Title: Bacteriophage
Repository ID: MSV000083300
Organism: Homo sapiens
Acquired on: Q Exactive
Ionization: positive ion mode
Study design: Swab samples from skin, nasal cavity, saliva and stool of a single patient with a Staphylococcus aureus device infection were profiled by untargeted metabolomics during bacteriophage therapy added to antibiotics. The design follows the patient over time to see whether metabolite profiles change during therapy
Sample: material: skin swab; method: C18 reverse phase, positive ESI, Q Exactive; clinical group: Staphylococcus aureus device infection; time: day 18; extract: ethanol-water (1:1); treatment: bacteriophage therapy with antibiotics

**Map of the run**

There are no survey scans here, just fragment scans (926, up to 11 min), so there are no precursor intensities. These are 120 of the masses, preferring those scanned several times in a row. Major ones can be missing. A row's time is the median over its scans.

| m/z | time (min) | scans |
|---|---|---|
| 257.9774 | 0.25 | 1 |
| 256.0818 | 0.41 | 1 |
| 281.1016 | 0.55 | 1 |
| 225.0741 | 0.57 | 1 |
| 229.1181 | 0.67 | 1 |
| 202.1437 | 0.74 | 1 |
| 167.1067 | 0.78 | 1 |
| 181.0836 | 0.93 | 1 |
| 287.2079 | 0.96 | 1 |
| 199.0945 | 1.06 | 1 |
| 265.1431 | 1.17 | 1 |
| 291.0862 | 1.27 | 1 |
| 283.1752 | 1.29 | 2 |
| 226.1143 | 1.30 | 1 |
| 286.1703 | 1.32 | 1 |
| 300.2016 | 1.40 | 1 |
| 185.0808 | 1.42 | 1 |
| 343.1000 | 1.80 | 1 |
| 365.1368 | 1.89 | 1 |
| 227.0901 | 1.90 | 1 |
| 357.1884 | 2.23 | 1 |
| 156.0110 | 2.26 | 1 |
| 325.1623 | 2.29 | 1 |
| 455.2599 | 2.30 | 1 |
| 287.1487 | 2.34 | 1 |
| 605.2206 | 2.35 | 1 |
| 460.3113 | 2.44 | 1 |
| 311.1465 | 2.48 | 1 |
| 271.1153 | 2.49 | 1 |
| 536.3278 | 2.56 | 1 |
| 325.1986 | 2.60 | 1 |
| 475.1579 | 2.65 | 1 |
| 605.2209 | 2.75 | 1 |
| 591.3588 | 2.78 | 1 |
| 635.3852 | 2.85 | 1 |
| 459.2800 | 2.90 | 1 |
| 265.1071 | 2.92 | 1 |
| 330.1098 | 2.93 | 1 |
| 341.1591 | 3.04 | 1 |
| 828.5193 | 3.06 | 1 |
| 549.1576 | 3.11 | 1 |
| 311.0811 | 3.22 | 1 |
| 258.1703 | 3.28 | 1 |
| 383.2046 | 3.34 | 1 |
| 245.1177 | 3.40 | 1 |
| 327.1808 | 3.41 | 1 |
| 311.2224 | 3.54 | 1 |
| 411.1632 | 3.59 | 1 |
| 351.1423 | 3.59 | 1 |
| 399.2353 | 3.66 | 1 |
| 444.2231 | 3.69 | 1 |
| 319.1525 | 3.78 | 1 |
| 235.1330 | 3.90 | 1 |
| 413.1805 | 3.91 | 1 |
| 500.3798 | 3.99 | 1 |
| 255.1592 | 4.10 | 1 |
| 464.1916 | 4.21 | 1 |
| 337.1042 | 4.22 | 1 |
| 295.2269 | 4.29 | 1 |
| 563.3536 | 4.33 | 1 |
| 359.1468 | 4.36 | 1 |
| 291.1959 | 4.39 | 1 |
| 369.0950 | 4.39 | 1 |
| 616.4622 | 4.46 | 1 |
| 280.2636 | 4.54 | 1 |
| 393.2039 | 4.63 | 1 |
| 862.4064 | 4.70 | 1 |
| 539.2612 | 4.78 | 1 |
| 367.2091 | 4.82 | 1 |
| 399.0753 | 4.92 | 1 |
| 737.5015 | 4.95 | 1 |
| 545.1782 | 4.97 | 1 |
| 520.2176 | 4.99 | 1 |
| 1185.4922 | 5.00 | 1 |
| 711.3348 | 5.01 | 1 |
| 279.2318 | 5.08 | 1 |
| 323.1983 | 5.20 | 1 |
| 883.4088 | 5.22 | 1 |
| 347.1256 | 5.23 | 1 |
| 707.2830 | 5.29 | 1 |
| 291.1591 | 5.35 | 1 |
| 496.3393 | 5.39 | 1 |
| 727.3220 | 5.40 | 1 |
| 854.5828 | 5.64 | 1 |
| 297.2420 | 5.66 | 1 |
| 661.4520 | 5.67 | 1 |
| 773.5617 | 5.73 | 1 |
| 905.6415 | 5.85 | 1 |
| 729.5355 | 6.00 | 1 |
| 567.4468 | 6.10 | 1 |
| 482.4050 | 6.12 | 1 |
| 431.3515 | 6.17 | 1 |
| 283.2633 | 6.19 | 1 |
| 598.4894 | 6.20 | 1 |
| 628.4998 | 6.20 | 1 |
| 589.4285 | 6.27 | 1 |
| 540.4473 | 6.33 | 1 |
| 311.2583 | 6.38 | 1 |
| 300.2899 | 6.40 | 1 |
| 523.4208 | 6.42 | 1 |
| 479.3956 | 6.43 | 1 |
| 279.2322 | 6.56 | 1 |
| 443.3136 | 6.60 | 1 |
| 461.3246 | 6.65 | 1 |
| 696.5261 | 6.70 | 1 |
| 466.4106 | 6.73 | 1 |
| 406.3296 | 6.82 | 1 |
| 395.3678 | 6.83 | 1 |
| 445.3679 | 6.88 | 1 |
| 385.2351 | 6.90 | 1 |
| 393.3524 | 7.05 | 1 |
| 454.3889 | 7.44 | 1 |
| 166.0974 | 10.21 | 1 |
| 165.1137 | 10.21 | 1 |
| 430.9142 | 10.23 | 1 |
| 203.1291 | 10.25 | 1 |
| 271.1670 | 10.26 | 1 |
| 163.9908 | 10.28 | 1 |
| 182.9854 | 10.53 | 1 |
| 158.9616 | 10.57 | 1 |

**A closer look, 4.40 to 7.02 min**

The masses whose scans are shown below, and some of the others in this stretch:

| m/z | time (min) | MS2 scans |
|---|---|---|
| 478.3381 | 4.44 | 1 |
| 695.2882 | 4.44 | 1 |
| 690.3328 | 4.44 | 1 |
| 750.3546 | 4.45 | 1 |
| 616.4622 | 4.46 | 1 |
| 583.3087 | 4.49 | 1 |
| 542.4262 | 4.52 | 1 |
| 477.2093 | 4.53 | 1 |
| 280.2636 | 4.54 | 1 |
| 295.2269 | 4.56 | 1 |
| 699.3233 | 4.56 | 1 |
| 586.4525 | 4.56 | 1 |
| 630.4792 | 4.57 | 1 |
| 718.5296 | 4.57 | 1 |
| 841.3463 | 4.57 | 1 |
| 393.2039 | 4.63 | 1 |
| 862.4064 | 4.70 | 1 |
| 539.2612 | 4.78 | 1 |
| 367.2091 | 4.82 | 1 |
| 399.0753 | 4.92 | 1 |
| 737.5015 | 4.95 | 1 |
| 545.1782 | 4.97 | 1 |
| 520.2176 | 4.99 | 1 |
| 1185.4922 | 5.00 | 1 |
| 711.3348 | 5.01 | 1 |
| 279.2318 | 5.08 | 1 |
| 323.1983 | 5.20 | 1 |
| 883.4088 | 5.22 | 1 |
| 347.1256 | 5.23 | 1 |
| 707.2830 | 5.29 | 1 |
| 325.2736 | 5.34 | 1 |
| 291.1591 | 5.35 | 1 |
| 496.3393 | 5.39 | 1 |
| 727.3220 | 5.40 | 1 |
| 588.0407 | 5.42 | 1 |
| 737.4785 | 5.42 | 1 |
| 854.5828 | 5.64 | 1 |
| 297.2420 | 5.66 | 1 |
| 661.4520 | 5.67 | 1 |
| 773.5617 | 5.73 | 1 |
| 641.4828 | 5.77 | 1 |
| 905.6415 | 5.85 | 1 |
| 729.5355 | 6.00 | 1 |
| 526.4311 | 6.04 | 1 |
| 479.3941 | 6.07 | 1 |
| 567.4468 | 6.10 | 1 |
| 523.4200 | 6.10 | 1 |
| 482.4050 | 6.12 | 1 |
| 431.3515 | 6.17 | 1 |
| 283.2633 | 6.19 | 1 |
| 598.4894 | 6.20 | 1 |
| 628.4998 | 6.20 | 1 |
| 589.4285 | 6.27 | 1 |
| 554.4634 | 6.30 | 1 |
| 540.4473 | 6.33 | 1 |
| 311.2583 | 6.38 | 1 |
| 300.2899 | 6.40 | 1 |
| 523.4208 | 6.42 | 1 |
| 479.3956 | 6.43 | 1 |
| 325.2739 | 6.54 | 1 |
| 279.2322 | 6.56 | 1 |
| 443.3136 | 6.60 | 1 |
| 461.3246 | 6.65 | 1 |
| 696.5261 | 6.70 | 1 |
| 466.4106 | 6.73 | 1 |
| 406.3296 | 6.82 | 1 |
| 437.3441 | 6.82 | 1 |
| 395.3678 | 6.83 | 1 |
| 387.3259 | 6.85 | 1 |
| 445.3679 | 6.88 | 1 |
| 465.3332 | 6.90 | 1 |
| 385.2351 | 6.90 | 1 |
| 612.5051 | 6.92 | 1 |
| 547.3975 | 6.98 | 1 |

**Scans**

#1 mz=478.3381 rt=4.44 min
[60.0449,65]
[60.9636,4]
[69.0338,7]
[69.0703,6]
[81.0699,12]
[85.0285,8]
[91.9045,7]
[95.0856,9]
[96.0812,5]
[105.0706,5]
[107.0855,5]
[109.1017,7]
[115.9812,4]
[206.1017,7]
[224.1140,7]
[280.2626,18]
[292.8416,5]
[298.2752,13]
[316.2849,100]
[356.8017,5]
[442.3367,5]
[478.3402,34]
Tentatively the lipid HexCer 18:0;O2 (C24H47NO8, [M+H]+).
Peaks:
60.0449: C2H6NO+
69.0338: C4H5O+
69.0703: C5H9+
81.0699: C6H9+
85.0285: C4H5O2+
95.0856: C7H11+
96.0812: C6H10N+
105.0706: C8H9+
107.0855: C8H11+
109.1017: C8H13+
206.1017: C8H16NO5+
224.1140: C8H18NO6+
298.2752: C18H36NO2+
316.2849: C18H38NO3+
478.3402: C24H48NO8+ precursor

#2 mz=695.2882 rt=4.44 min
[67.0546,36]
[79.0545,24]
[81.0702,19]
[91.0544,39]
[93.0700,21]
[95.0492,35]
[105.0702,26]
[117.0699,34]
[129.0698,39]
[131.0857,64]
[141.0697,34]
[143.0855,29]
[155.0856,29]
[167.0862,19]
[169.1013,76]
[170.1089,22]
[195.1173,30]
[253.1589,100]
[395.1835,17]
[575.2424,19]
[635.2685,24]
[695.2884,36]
Ion C32H48NaO15+, likely [M+Na]+ of C32H48O15; structure open. Another ion of the same compound would help confirm this.
Peaks:
67.0546: C5H7+
79.0545: C6H7+
81.0702: C6H9+
91.0544: C7H7+
93.0700: C7H9+
95.0492: C6H7O+
105.0702: C8H9+
117.0699: C9H9+
129.0698: C10H9+
131.0857: C10H11+
141.0697: C11H9+
143.0855: C11H11+
155.0856: C12H11+
167.0862: C13H11+
169.1013: C13H13+
170.1089: C13H14+•
195.1173: C15H15+
253.1589: C18H21O+
395.1835: C22H28NaO5+
635.2685: C30H44NaO13+ loss of C2H4O2
695.2884: C32H48NaO15+ precursor

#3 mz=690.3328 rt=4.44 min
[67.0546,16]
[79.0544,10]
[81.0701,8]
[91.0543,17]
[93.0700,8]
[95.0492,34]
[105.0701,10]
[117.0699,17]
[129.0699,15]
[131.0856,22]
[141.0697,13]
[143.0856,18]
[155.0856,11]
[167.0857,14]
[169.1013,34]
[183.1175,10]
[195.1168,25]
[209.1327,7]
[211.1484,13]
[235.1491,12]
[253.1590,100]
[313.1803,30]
Comes out with scan 2, and the two masses fit one molecule, C32H48O15, as [M+Na]+ there and [M+NH4]+ here. That would make the ion C32H52NO15+.
Peaks:
67.0546: C5H7+
79.0544: C6H7+
81.0701: C6H9+
91.0543: C7H7+
93.0700: C7H9+
95.0492: C6H7O+
105.0701: C8H9+
117.0699: C9H9+
129.0699: C10H9+
131.0856: C10H11+
141.0697: C11H9+
143.0856: C11H11+
155.0856: C12H11+
167.0857: C13H11+
169.1013: C13H13+
183.1175: C14H15+
195.1168: C15H15+
209.1327: C16H17+
211.1484: C16H19+
235.1491: C18H19+
253.1590: C18H21O+
313.1803: C20H25O3+

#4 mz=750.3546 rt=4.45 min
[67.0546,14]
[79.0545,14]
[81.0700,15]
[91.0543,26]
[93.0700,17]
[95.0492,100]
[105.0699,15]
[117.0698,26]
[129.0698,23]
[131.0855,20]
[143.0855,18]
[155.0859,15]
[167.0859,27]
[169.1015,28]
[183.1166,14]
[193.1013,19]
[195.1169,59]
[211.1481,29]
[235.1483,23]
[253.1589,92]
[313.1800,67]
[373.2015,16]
Ion C34H56NO17+, likely [M+NH4]+ of C34H52O17; structure open.
Peaks:
67.0546: C5H7+
79.0545: C6H7+
81.0700: C6H9+
91.0543: C7H7+
93.0700: C7H9+
95.0492: C6H7O+
105.0699: C8H9+
117.0698: C9H9+
129.0698: C10H9+
131.0855: C10H11+
143.0855: C11H11+
155.0859: C12H11+
167.0859: C13H11+
169.1015: C13H13+
183.1166: C14H15+
193.1013: C15H13+
195.1169: C15H15+
211.1481: C16H19+
235.1483: C18H19+
253.1589: C18H21O+
313.1800: C20H25O3+
373.2015: C22H29O5+

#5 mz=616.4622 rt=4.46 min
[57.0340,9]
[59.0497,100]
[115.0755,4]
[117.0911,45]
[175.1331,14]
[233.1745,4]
Likely PPG (10), CC(O)COC(C)COC(C)COC(C)COC(C)COC(C)COC(C)COC(C)COC(C)COC(C)CO (C30H62O11, [M+NH4]+).
Peaks:
57.0340: C3H5O+
59.0497: C3H7O+
115.0755: C6H11O2+
117.0911: C6H13O2+
175.1331: C9H19O3+
Ranked candidates for C30H62O11 [M+NH4]+:
PPG (10), CC(O)COC(C)COC(C)COC(C)COC(C)COC(C)COC(C)COC(C)COC(C)COC(C)CO 81%
CC(O)COC(C)COC(C)COC(C)COC(C)COCC(C)OCC(C)OCC(C)OCC(C)OCC(C)O 6%
not listed 13%

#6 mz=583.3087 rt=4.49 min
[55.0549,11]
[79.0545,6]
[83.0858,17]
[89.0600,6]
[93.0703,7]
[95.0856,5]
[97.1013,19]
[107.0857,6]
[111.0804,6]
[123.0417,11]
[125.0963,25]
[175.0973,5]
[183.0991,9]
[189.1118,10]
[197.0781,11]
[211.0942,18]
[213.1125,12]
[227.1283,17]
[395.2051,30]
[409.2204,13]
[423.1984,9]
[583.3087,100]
Ion formula probably C28H48NaO11+.
Peaks:
55.0549: C4H7+
79.0545: C6H7+
83.0858: C6H11+
89.0600: C4H9O2+
93.0703: C7H9+
95.0856: C7H11+
97.1013: C7H13+
107.0857: C8H11+
111.0804: C7H11O+
123.0417: C5H8NaO2+
125.0963: C8H13O+
175.0973: C8H15O4+
183.0991: C8H16NaO3+
189.1118: C9H17O4+
197.0781: C8H14NaO4+
211.0942: C9H16NaO4+
213.1125: C11H17O4+
227.1283: C12H19O4+
395.2051: C19H32NaO7+
409.2204: C20H34NaO7+
423.1984: C20H32NaO8+
583.3087: C28H48NaO11+ precursor

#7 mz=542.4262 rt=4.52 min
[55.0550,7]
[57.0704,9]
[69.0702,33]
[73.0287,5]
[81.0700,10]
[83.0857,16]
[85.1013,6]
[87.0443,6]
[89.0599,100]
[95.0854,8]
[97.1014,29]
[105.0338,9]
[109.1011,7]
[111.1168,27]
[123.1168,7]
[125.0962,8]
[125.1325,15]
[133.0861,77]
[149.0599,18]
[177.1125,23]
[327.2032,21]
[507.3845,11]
Ion C27H60NO9+, likely [M+NH4]+ of C27H56O9; structure open.
Peaks:
55.0550: C4H7+
57.0704: C4H9+
69.0702: C5H9+
73.0287: C3H5O2+
81.0700: C6H9+
83.0857: C6H11+
85.1013: C6H13+
87.0443: C4H7O2+
89.0599: C4H9O2+
95.0854: C7H11+
97.1014: C7H13+
105.0338: C7H5O+
109.1011: C8H13+
111.1168: C8H15+
123.1168: C9H15+
125.0962: C8H13O+
125.1325: C9H17+
133.0861: C6H13O3+
149.0599: C9H9O2+
177.1125: C8H17O4+
Ranked candidates for C27H56O9 [M+NH4]+:
CCCCCCCCCCCC(O)COCCOCCOCCOCCOCCOCCOCCO (in silico) 9%
CCCCCCCCCCCCOCOCCOCCOCCOCCOCCOCCOCCO 5%
not listed 86%

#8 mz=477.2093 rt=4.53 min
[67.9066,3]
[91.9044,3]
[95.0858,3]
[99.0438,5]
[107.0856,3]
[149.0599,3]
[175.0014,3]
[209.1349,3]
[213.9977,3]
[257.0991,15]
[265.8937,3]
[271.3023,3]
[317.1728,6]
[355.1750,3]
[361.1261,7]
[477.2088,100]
Ion formula probably C23H34NaO9+. This scan alone may not settle the call.
Peaks:
95.0858: C7H11+
99.0438: C5H7O2+
107.0856: C8H11+
149.0599: C9H9O2+
257.0991: C10H18NaO6+
317.1728: C17H26NaO4+
355.1750: C18H27O7+
361.1261: C17H22NaO7+
477.2088: C23H34NaO9+ precursor

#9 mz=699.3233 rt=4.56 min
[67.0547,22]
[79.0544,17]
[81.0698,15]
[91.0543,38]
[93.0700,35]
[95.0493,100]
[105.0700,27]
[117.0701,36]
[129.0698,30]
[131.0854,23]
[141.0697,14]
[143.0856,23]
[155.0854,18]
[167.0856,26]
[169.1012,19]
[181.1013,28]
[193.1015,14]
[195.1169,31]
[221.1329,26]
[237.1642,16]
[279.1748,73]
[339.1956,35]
Ion formula probably C34H51O15+.
Peaks:
67.0547: C5H7+
79.0544: C6H7+
81.0698: C6H9+
91.0543: C7H7+
93.0700: C7H9+
95.0493: C6H7O+
105.0700: C8H9+
117.0701: C9H9+
129.0698: C10H9+
131.0854: C10H11+
141.0697: C11H9+
143.0856: C11H11+
155.0854: C12H11+
167.0856: C13H11+
169.1012: C13H13+
181.1013: C14H13+
193.1015: C15H13+
195.1169: C15H15+
221.1329: C17H17+
237.1642: C18H21+
279.1748: C20H23O+
339.1956: C22H27O3+

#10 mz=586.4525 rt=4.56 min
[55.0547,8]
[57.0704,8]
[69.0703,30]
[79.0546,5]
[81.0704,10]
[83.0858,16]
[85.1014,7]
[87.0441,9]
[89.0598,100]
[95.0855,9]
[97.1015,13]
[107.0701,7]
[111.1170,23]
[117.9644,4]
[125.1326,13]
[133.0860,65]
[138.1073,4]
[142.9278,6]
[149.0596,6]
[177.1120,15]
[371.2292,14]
Ion C29H64NO10+, likely [M+NH4]+ of C29H60O10; structure open.
Peaks:
55.0547: C4H7+
57.0704: C4H9+
69.0703: C5H9+
79.0546: C6H7+
81.0704: C6H9+
83.0858: C6H11+
85.1014: C6H13+
87.0441: C4H7O2+
89.0598: C4H9O2+
95.0855: C7H11+
97.1015: C7H13+
107.0701: C4H11O3+
111.1170: C8H15+
125.1326: C9H17+
133.0860: C6H13O3+
149.0596: C9H9O2+
177.1120: C8H17O4+
371.2292: C16H35O9+
Ranked candidates for C29H60O10 [M+NH4]+:
CCCCCCCCCCCC(O)COCCOCCOCCOCCOCCOCCOCCOCCO (in silico) 11%
CCCCCCCCCCCOCCOCCOCCOCCOCCOCCOCCOCCOCCO 5%
not listed 84%

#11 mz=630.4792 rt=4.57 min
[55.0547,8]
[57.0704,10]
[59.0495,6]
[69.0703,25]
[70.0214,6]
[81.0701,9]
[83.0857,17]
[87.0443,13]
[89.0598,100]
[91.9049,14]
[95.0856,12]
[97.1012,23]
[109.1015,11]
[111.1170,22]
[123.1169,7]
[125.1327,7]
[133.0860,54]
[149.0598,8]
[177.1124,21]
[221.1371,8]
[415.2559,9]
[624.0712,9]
Ion C31H68NO11+, likely [M+NH4]+ of C31H64O11; structure open.
Peaks:
55.0547: C4H7+
57.0704: C4H9+
59.0495: C3H7O+
69.0703: C5H9+
81.0701: C6H9+
83.0857: C6H11+
87.0443: C4H7O2+
89.0598: C4H9O2+
95.0856: C7H11+
97.1012: C7H13+
109.1015: C8H13+
111.1170: C8H15+
123.1169: C9H15+
125.1327: C9H17+
133.0860: C6H13O3+
149.0598: C9H9O2+
177.1124: C8H17O4+
Ranked candidates for C31H64O11 [M+NH4]+:
CCCCCCCCCCCC(O)COCCOCCOCCOCCOCCOCCOCCOCCOCCO (in silico) 7%
CCCCCCCCCCCOCCOCCOCCOCCOCCOCCOCCOCCOCCOCCO 3%
not listed 90%

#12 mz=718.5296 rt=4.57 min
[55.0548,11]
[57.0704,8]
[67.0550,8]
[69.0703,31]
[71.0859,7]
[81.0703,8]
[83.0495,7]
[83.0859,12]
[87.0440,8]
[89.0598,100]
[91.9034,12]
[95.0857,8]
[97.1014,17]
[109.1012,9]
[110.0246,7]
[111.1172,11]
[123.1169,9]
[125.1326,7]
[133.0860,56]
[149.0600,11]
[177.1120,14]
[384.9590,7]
[M+NH4]+ of C35H72O13; a weak lead is CCCCCCCCCCCOCCOCCOCCOCCOCCOCCOCCOCCOCCOCCOCCOCCO or something close to it.
Peaks:
55.0548: C4H7+
57.0704: C4H9+
67.0550: C5H7+
69.0703: C5H9+
71.0859: C5H11+
81.0703: C6H9+
83.0495: C5H7O+
83.0859: C6H11+
87.0440: C4H7O2+
89.0598: C4H9O2+
95.0857: C7H11+
97.1014: C7H13+
109.1012: C8H13+
111.1172: C8H15+
123.1169: C9H15+
125.1326: C9H17+
133.0860: C6H13O3+
149.0600: C9H9O2+
177.1120: C8H17O4+
Ranked candidates for C35H72O13 [M+NH4]+:
CCCCCCCCCCCOCCOCCOCCOCCOCCOCCOCCOCCOCCOCCOCCOCCO 24%
not listed 76%

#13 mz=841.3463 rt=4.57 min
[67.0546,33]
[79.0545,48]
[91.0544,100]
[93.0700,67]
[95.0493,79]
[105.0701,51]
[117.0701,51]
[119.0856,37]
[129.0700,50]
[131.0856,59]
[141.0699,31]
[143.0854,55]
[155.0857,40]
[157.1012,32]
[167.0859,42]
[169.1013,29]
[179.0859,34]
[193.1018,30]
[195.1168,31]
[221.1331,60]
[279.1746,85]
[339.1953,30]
Fragments with one fitting formula: 169.1013 C13H13+, 157.1012 C12H13+, 155.0857 C12H11+, 143.0854 C11H11+, 141.0699 C11H9+, 131.0856 C10H11+, 129.0700 C10H9+, 119.0856 C9H11+, 117.0701 C9H9+, 105.0701 C8H9+, 95.0493 C6H7O+, 93.0700 C7H9+, 91.0544 C7H7+, 79.0545 C6H7+, 67.0546 C5H7+. Commonly read as 91.0544 (benzyl or tropylium), though other structures fit.

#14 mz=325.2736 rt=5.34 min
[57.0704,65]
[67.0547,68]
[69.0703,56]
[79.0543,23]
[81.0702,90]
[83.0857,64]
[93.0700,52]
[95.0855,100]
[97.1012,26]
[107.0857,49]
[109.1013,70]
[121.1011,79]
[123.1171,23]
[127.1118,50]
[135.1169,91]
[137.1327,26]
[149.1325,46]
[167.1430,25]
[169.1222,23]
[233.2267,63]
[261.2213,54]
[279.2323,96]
Ion C20H37O3+, likely [M+H]+ of C20H36O3; structure open. Likely class: Fatty Acyls.
Peaks:
57.0704: C4H9+
67.0547: C5H7+
69.0703: C5H9+
79.0543: C6H7+
81.0702: C6H9+
83.0857: C6H11+
93.0700: C7H9+
95.0855: C7H11+
97.1012: C7H13+
107.0857: C8H11+
109.1013: C8H13+
121.1011: C9H13+
123.1171: C9H15+
127.1118: C8H15O+
135.1169: C10H15+
137.1327: C10H17+
149.1325: C11H17+
167.1430: C11H19O+
169.1222: C10H17O2+
233.2267: C17H29+ loss of C3H8O3
261.2213: C18H29O+
279.2323: C18H31O2+ loss of C2H6O

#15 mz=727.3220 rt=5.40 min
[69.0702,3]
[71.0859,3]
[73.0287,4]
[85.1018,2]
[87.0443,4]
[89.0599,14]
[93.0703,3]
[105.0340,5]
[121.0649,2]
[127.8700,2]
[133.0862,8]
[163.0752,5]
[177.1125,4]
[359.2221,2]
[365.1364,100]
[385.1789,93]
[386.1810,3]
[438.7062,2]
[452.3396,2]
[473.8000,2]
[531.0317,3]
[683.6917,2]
Fragments with one fitting formula: 133.0862 C6H13O3+, 89.0599 C4H9O2+.

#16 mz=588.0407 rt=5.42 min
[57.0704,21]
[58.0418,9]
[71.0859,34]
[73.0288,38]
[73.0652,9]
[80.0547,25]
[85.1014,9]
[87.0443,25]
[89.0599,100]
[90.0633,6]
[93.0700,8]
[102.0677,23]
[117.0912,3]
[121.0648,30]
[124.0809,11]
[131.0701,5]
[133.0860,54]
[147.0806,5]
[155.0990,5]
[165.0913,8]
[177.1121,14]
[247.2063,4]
Fragments with one fitting formula: 165.0913 C10H13O2+, 133.0860 C6H13O3+, 121.0648 C8H9O+, 93.0700 C7H9+, 89.0599 C4H9O2+, 87.0443 C4H7O2+, 85.1014 C6H13+, 73.0652 C4H9O+, 73.0288 C3H5O2+, 71.0859 C5H11+, 57.0704 C4H9+. Commonly read as 133.0860 (polyethylene glycol unit), 89.0599 (polyethylene glycol unit), though other structures fit.

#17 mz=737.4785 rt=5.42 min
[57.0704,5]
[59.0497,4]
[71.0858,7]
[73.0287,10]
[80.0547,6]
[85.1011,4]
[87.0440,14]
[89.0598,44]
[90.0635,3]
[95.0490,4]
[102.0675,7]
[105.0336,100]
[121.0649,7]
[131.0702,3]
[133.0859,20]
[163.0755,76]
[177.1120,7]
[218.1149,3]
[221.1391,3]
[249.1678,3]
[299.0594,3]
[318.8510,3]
Fragments with one fitting formula: 133.0859 C6H13O3+, 121.0649 C8H9O+, 89.0598 C4H9O2+, 87.0440 C4H7O2+, 73.0287 C3H5O2+, 71.0858 C5H11+. Commonly read as 133.0859 (polyethylene glycol unit), 89.0598 (polyethylene glycol unit), though other structures fit.

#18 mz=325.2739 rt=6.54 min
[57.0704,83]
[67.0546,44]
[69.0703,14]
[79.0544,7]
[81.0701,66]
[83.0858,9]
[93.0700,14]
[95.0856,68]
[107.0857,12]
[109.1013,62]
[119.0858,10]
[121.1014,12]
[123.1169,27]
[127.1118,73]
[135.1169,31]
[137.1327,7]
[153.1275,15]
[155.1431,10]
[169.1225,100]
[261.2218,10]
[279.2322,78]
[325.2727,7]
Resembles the [M+H-H2O]+ spectrum of 8-hydroxy-8-(3-octyloxiran-2-yl)octanoic acid (CCCCCCCCC1OC1C(O)CCCCCCC(=O)O, m/z 297.2424); the precursor differs by +C2H4. 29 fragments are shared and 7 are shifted. That gives C20H37O3+. Treat the relationship as a lead only.
Peaks:
57.0704: C4H9+
67.0546: C5H7+
69.0703: C5H9+
79.0544: C6H7+
81.0701: C6H9+
83.0858: C6H11+
93.0700: C7H9+
95.0856: C7H11+
107.0857: C8H11+
109.1013: C8H13+
119.0858: C9H11+
121.1014: C9H13+
123.1169: C9H15+
135.1169: C10H15+
137.1327: C10H17+
153.1275: C10H17O+
155.1431: C10H19O+
261.2218: C18H29O+
279.2322: C18H31O2+ loss of C2H6O
325.2727: C20H37O3+ precursor

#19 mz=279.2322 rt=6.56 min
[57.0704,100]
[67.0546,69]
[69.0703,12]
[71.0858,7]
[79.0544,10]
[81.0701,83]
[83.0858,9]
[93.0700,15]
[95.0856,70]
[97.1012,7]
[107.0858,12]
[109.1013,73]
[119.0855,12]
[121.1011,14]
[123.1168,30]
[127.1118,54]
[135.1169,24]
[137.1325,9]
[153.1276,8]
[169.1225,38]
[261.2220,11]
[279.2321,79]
Composition C18H31O2+; not identified further.
Peaks:
57.0704: C4H9+
67.0546: C5H7+
69.0703: C5H9+
71.0858: C5H11+
79.0544: C6H7+
81.0701: C6H9+
83.0858: C6H11+
93.0700: C7H9+
95.0856: C7H11+
97.1012: C7H13+
107.0858: C8H11+
109.1013: C8H13+
119.0855: C9H11+
121.1011: C9H13+
123.1168: C9H15+
127.1118: C8H15O+
135.1169: C10H15+
137.1325: C10H17+
153.1276: C10H17O+
169.1225: C10H17O2+
261.2220: C18H29O+ loss of H2O
279.2321: C18H31O2+ precursor

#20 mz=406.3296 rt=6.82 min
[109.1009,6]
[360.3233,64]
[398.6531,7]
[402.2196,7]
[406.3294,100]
Ion formula probably C23H45NNaO3+.
Peaks:
109.1009: C8H13+
360.3233: C22H43NNaO+ loss of CH2O2
406.3294: C23H45NNaO3+ precursor
Ranked candidates for C23H45NO3 [M+Na]+:
11-(dodecanoylamino)undecanoic acid, CCCCCCCCCCCC(=O)NCCCCCCCCCCC(=O)O 24%
not listed 76%

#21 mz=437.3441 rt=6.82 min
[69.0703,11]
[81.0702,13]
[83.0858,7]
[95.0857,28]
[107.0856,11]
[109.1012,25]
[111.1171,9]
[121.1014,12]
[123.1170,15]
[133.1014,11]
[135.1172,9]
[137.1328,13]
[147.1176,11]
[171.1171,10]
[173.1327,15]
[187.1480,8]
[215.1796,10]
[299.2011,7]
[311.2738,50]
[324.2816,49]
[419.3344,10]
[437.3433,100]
Neutral losses: H2O to 419.3344. Fragments with one fitting formula: 173.1327 C13H17+, 171.1171 C13H15+, 137.1328 C10H17+, 135.1172 C10H15+, 133.1014 C10H13+, 123.1170 C9H15+, 121.1014 C9H13+, 111.1171 C8H15+, 109.1012 C8H13+, 107.0856 C8H11+, 95.0857 C7H11+, 83.0858 C6H11+, 81.0702 C6H9+, 69.0703 C5H9+.

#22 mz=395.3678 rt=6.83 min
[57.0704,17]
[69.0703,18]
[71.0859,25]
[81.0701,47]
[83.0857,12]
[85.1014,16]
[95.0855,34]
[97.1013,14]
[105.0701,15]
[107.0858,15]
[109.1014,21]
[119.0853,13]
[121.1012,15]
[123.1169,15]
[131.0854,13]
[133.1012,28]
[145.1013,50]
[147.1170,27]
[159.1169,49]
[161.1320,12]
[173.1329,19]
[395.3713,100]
Formula candidates: C29H47+ 0.88. Assuming C29H47+: peaks explained: 173.1329 C13H17+, 161.1320 C12H17+, 159.1169 C12H15+, 147.1170 C11H15+, 145.1013 C11H13+, 133.1012 C10H13+, 131.0854 C10H11+, 123.1169 C9H15+, 121.1012 C9H13+, 119.0853 C9H11+, 109.1014 C8H13+, 107.0858 C8H11+, 105.0701 C8H9+, 97.1013 C7H13+, 95.0855 C7H11+, 85.1014 C6H13+, 83.0857 C6H11+, 81.0701 C6H9+, 71.0859 C5H11+, 69.0703 C5H9+, 57.0704 C4H9+.

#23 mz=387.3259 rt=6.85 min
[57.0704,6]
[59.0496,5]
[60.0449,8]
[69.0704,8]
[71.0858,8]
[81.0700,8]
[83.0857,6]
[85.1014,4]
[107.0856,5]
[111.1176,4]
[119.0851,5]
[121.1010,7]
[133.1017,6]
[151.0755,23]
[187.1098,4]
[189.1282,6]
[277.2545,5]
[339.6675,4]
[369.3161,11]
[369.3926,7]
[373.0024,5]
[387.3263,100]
Ion formula probably C26H43O2+.
Peaks:
57.0704: C4H9+
59.0496: C3H7O+
69.0704: C5H9+
71.0858: C5H11+
81.0700: C6H9+
83.0857: C6H11+
85.1014: C6H13+
107.0856: C8H11+
111.1176: C8H15+
119.0851: C9H11+
121.1010: C9H13+
133.1017: C10H13+
151.0755: C9H11O2+
189.1282: C13H17O+
369.3161: C26H41O+ loss of H2O
387.3263: C26H43O2+ precursor
Ranked candidates for C26H42O2 [M+H]+:
CC(=CCC1=CC(=O)C=CC1=O)CCCC(C)CCCC(C)CCCC(C)C 13%
C=C1CCC(O)CC1=CC=C1CCCC2(C)C1CCC2C(C)CCC(C)(C)O 12%
CC(C)CCCC(C)C1CCC2C(=CC=C3CC(O)CCC3=O)CCCC21C 9%
not listed 66%

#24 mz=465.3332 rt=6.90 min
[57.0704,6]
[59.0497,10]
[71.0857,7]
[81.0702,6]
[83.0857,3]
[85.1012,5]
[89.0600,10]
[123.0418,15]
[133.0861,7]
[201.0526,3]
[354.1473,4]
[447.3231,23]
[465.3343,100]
Ion formula probably C29H46NaO3+. Another ion of the same compound would help confirm this.
Peaks:
57.0704: C4H9+
59.0497: C3H7O+
71.0857: C5H11+
81.0702: C6H9+
83.0857: C6H11+
85.1012: C6H13+
123.0418: C5H8NaO2+
201.0526: C10H10NaO3+
447.3231: C29H44NaO2+ loss of H2O
465.3343: C29H46NaO3+ precursor

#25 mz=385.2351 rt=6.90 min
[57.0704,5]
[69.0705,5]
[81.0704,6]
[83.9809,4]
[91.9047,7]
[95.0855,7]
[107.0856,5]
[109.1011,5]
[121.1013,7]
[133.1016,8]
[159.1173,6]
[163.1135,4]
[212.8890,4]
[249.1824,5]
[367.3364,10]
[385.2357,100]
Ion formula probably C22H34NaO4+.
Peaks:
57.0704: C4H9+
69.0705: C5H9+
81.0704: C6H9+
95.0855: C7H11+
107.0856: C8H11+
109.1011: C8H13+
121.1013: C9H13+
133.1016: C10H13+
159.1173: C12H15+
249.1824: C14H26NaO2+
385.2357: C22H34NaO4+ precursor

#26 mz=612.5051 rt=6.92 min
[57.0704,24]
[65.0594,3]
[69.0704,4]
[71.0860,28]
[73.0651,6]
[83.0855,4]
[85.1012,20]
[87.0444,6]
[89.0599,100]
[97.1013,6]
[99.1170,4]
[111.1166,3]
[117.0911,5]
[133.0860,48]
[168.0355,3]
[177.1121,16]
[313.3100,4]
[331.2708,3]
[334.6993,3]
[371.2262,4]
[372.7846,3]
[M+NH4]+ of C32H66O9; a weak lead is CCCCCCCCCCCCOCCOCCOCCOCCOCCOCCOCCOCCOCCCC or something close to it.
Peaks:
57.0704: C4H9+
71.0860: C5H11+
73.0651: C4H9O+
83.0855: C6H11+
85.1012: C6H13+
87.0444: C4H7O2+
97.1013: C7H13+
117.0911: C6H13O2+
313.3100: C20H41O2+

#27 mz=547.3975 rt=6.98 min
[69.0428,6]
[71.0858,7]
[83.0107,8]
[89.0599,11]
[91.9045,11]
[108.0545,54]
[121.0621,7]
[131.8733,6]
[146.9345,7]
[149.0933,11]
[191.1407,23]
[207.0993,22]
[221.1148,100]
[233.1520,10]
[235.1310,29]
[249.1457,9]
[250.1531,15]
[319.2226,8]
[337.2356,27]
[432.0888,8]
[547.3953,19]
Ion formula probably C31H56NaO6+. Another ion of the same compound would help confirm this.
Peaks:
71.0858: C5H11+
83.0107: C2H4NaO2+
121.0621: C6H10NaO+
149.0933: C8H14NaO+
191.1407: C11H20NaO+
207.0993: C10H16NaO3+
221.1148: C11H18NaO3+
233.1520: C13H22NaO2+
235.1310: C12H20NaO3+
249.1457: C13H22NaO3+
337.2356: C18H34NaO4+
547.3953: C31H56NaO6+ precursor

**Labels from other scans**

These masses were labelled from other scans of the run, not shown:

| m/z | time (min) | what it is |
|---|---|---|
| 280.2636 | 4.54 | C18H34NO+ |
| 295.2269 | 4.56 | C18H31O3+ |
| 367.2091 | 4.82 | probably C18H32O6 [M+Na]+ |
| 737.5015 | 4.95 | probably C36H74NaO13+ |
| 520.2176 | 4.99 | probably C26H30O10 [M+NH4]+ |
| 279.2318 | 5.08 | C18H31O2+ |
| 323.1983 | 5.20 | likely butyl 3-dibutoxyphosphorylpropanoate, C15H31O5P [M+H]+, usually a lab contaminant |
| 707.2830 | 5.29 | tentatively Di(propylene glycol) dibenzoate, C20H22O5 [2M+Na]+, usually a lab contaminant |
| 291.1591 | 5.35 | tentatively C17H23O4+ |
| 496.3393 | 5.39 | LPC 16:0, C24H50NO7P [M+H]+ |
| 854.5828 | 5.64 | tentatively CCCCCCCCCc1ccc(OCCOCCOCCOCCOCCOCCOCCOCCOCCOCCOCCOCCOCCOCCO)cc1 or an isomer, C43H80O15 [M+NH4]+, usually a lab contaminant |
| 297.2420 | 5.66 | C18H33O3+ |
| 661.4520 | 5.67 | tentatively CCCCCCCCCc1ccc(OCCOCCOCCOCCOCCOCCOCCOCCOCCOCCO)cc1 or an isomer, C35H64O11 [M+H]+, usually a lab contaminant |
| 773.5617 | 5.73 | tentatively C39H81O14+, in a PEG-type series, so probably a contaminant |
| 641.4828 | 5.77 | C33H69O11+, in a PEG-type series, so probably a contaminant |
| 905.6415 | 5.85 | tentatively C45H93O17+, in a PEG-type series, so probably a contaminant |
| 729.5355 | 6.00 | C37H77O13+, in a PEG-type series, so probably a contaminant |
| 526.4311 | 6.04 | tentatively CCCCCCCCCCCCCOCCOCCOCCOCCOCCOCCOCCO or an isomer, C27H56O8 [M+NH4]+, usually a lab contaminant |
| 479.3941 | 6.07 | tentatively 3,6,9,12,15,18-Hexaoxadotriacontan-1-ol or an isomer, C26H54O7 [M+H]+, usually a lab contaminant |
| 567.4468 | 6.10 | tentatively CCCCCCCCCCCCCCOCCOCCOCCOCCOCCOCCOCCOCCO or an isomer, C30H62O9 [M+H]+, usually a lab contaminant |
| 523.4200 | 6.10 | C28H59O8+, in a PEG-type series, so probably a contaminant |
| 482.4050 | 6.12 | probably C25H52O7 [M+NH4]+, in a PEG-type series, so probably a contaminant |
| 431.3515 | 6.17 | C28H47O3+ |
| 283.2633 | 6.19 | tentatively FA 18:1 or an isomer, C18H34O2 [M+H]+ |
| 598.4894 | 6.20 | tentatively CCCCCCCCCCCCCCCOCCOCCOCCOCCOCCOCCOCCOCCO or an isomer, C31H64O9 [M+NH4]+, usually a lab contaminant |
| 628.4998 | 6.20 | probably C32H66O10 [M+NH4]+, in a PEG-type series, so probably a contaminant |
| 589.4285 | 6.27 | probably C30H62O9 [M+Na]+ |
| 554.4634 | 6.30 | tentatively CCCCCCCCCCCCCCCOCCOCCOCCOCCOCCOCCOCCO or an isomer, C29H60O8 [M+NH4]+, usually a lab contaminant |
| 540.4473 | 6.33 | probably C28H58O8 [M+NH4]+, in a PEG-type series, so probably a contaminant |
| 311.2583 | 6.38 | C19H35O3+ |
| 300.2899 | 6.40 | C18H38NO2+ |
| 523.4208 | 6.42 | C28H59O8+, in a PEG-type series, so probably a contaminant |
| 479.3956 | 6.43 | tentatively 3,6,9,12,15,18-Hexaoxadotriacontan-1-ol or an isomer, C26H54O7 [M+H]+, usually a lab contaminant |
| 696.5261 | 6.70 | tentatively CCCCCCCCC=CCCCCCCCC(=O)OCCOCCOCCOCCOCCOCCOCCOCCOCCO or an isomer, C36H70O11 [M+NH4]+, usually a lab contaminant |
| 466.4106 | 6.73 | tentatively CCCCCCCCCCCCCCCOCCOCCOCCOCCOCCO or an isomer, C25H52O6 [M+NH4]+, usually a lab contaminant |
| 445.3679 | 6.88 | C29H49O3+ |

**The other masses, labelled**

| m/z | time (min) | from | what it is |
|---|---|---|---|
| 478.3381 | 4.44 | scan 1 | tentatively HexCer 18:0;O2, C24H47NO8 [M+H]+ |
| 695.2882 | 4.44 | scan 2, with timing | probably [M+Na]+ of the molecule that gives 690.3328 (C32H48O15) |
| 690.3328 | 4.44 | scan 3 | probably C32H48O15 [M+NH4]+ |
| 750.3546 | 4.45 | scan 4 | probably C34H52O17 [M+NH4]+ |
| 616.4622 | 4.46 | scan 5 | likely PPG (10), C30H62O11 [M+NH4]+, usually a lab contaminant |
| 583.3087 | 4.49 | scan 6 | tentatively C28H48NaO11+ |
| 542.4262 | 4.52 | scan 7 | probably C27H56O9 [M+NH4]+ |
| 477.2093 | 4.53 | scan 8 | tentatively C23H34NaO9+ |
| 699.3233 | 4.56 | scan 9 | tentatively C34H51O15+ |
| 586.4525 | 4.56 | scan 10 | probably C29H60O10 [M+NH4]+ |
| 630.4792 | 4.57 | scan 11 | probably C31H64O11 [M+NH4]+ |
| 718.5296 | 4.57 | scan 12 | tentatively CCCCCCCCCCCOCCOCCOCCOCCOCCOCCOCCOCCOCCOCCOCCOCCO or an isomer, C35H72O13 [M+NH4]+, usually a lab contaminant |
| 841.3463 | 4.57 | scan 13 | not assigned |
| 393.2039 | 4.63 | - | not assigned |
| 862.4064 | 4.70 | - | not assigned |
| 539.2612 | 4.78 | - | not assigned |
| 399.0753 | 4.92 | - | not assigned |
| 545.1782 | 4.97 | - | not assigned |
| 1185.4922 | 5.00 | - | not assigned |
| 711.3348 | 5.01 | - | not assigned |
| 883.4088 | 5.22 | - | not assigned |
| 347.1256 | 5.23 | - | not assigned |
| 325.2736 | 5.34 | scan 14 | probably C20H36O3 [M+H]+ |
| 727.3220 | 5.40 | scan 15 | not assigned |
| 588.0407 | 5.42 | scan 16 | not assigned |
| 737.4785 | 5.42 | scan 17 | not assigned |
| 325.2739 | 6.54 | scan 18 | C20H37O3+ |
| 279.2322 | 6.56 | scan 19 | C18H31O2+ |
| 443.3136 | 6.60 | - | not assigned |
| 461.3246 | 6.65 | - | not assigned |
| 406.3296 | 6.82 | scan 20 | tentatively C23H45NNaO3+ |
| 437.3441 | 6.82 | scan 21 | not assigned |
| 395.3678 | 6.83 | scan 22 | not assigned |
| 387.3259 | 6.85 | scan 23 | tentatively C26H43O2+ |
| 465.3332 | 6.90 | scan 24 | tentatively C29H46NaO3+ |
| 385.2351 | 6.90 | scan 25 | tentatively C22H34NaO4+ |
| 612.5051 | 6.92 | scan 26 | tentatively CCCCCCCCCCCCOCCOCCOCCOCCOCCOCCOCCOCCOCCCC or an isomer, C32H66O9 [M+NH4]+, usually a lab contaminant |
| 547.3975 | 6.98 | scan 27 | tentatively C31H56NaO6+ |

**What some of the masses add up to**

- At 4.44 min, 2 masses probably come from one molecule, C32H48O15: 690.3328 [M+NH4]+ and 695.2882 [M+Na]+.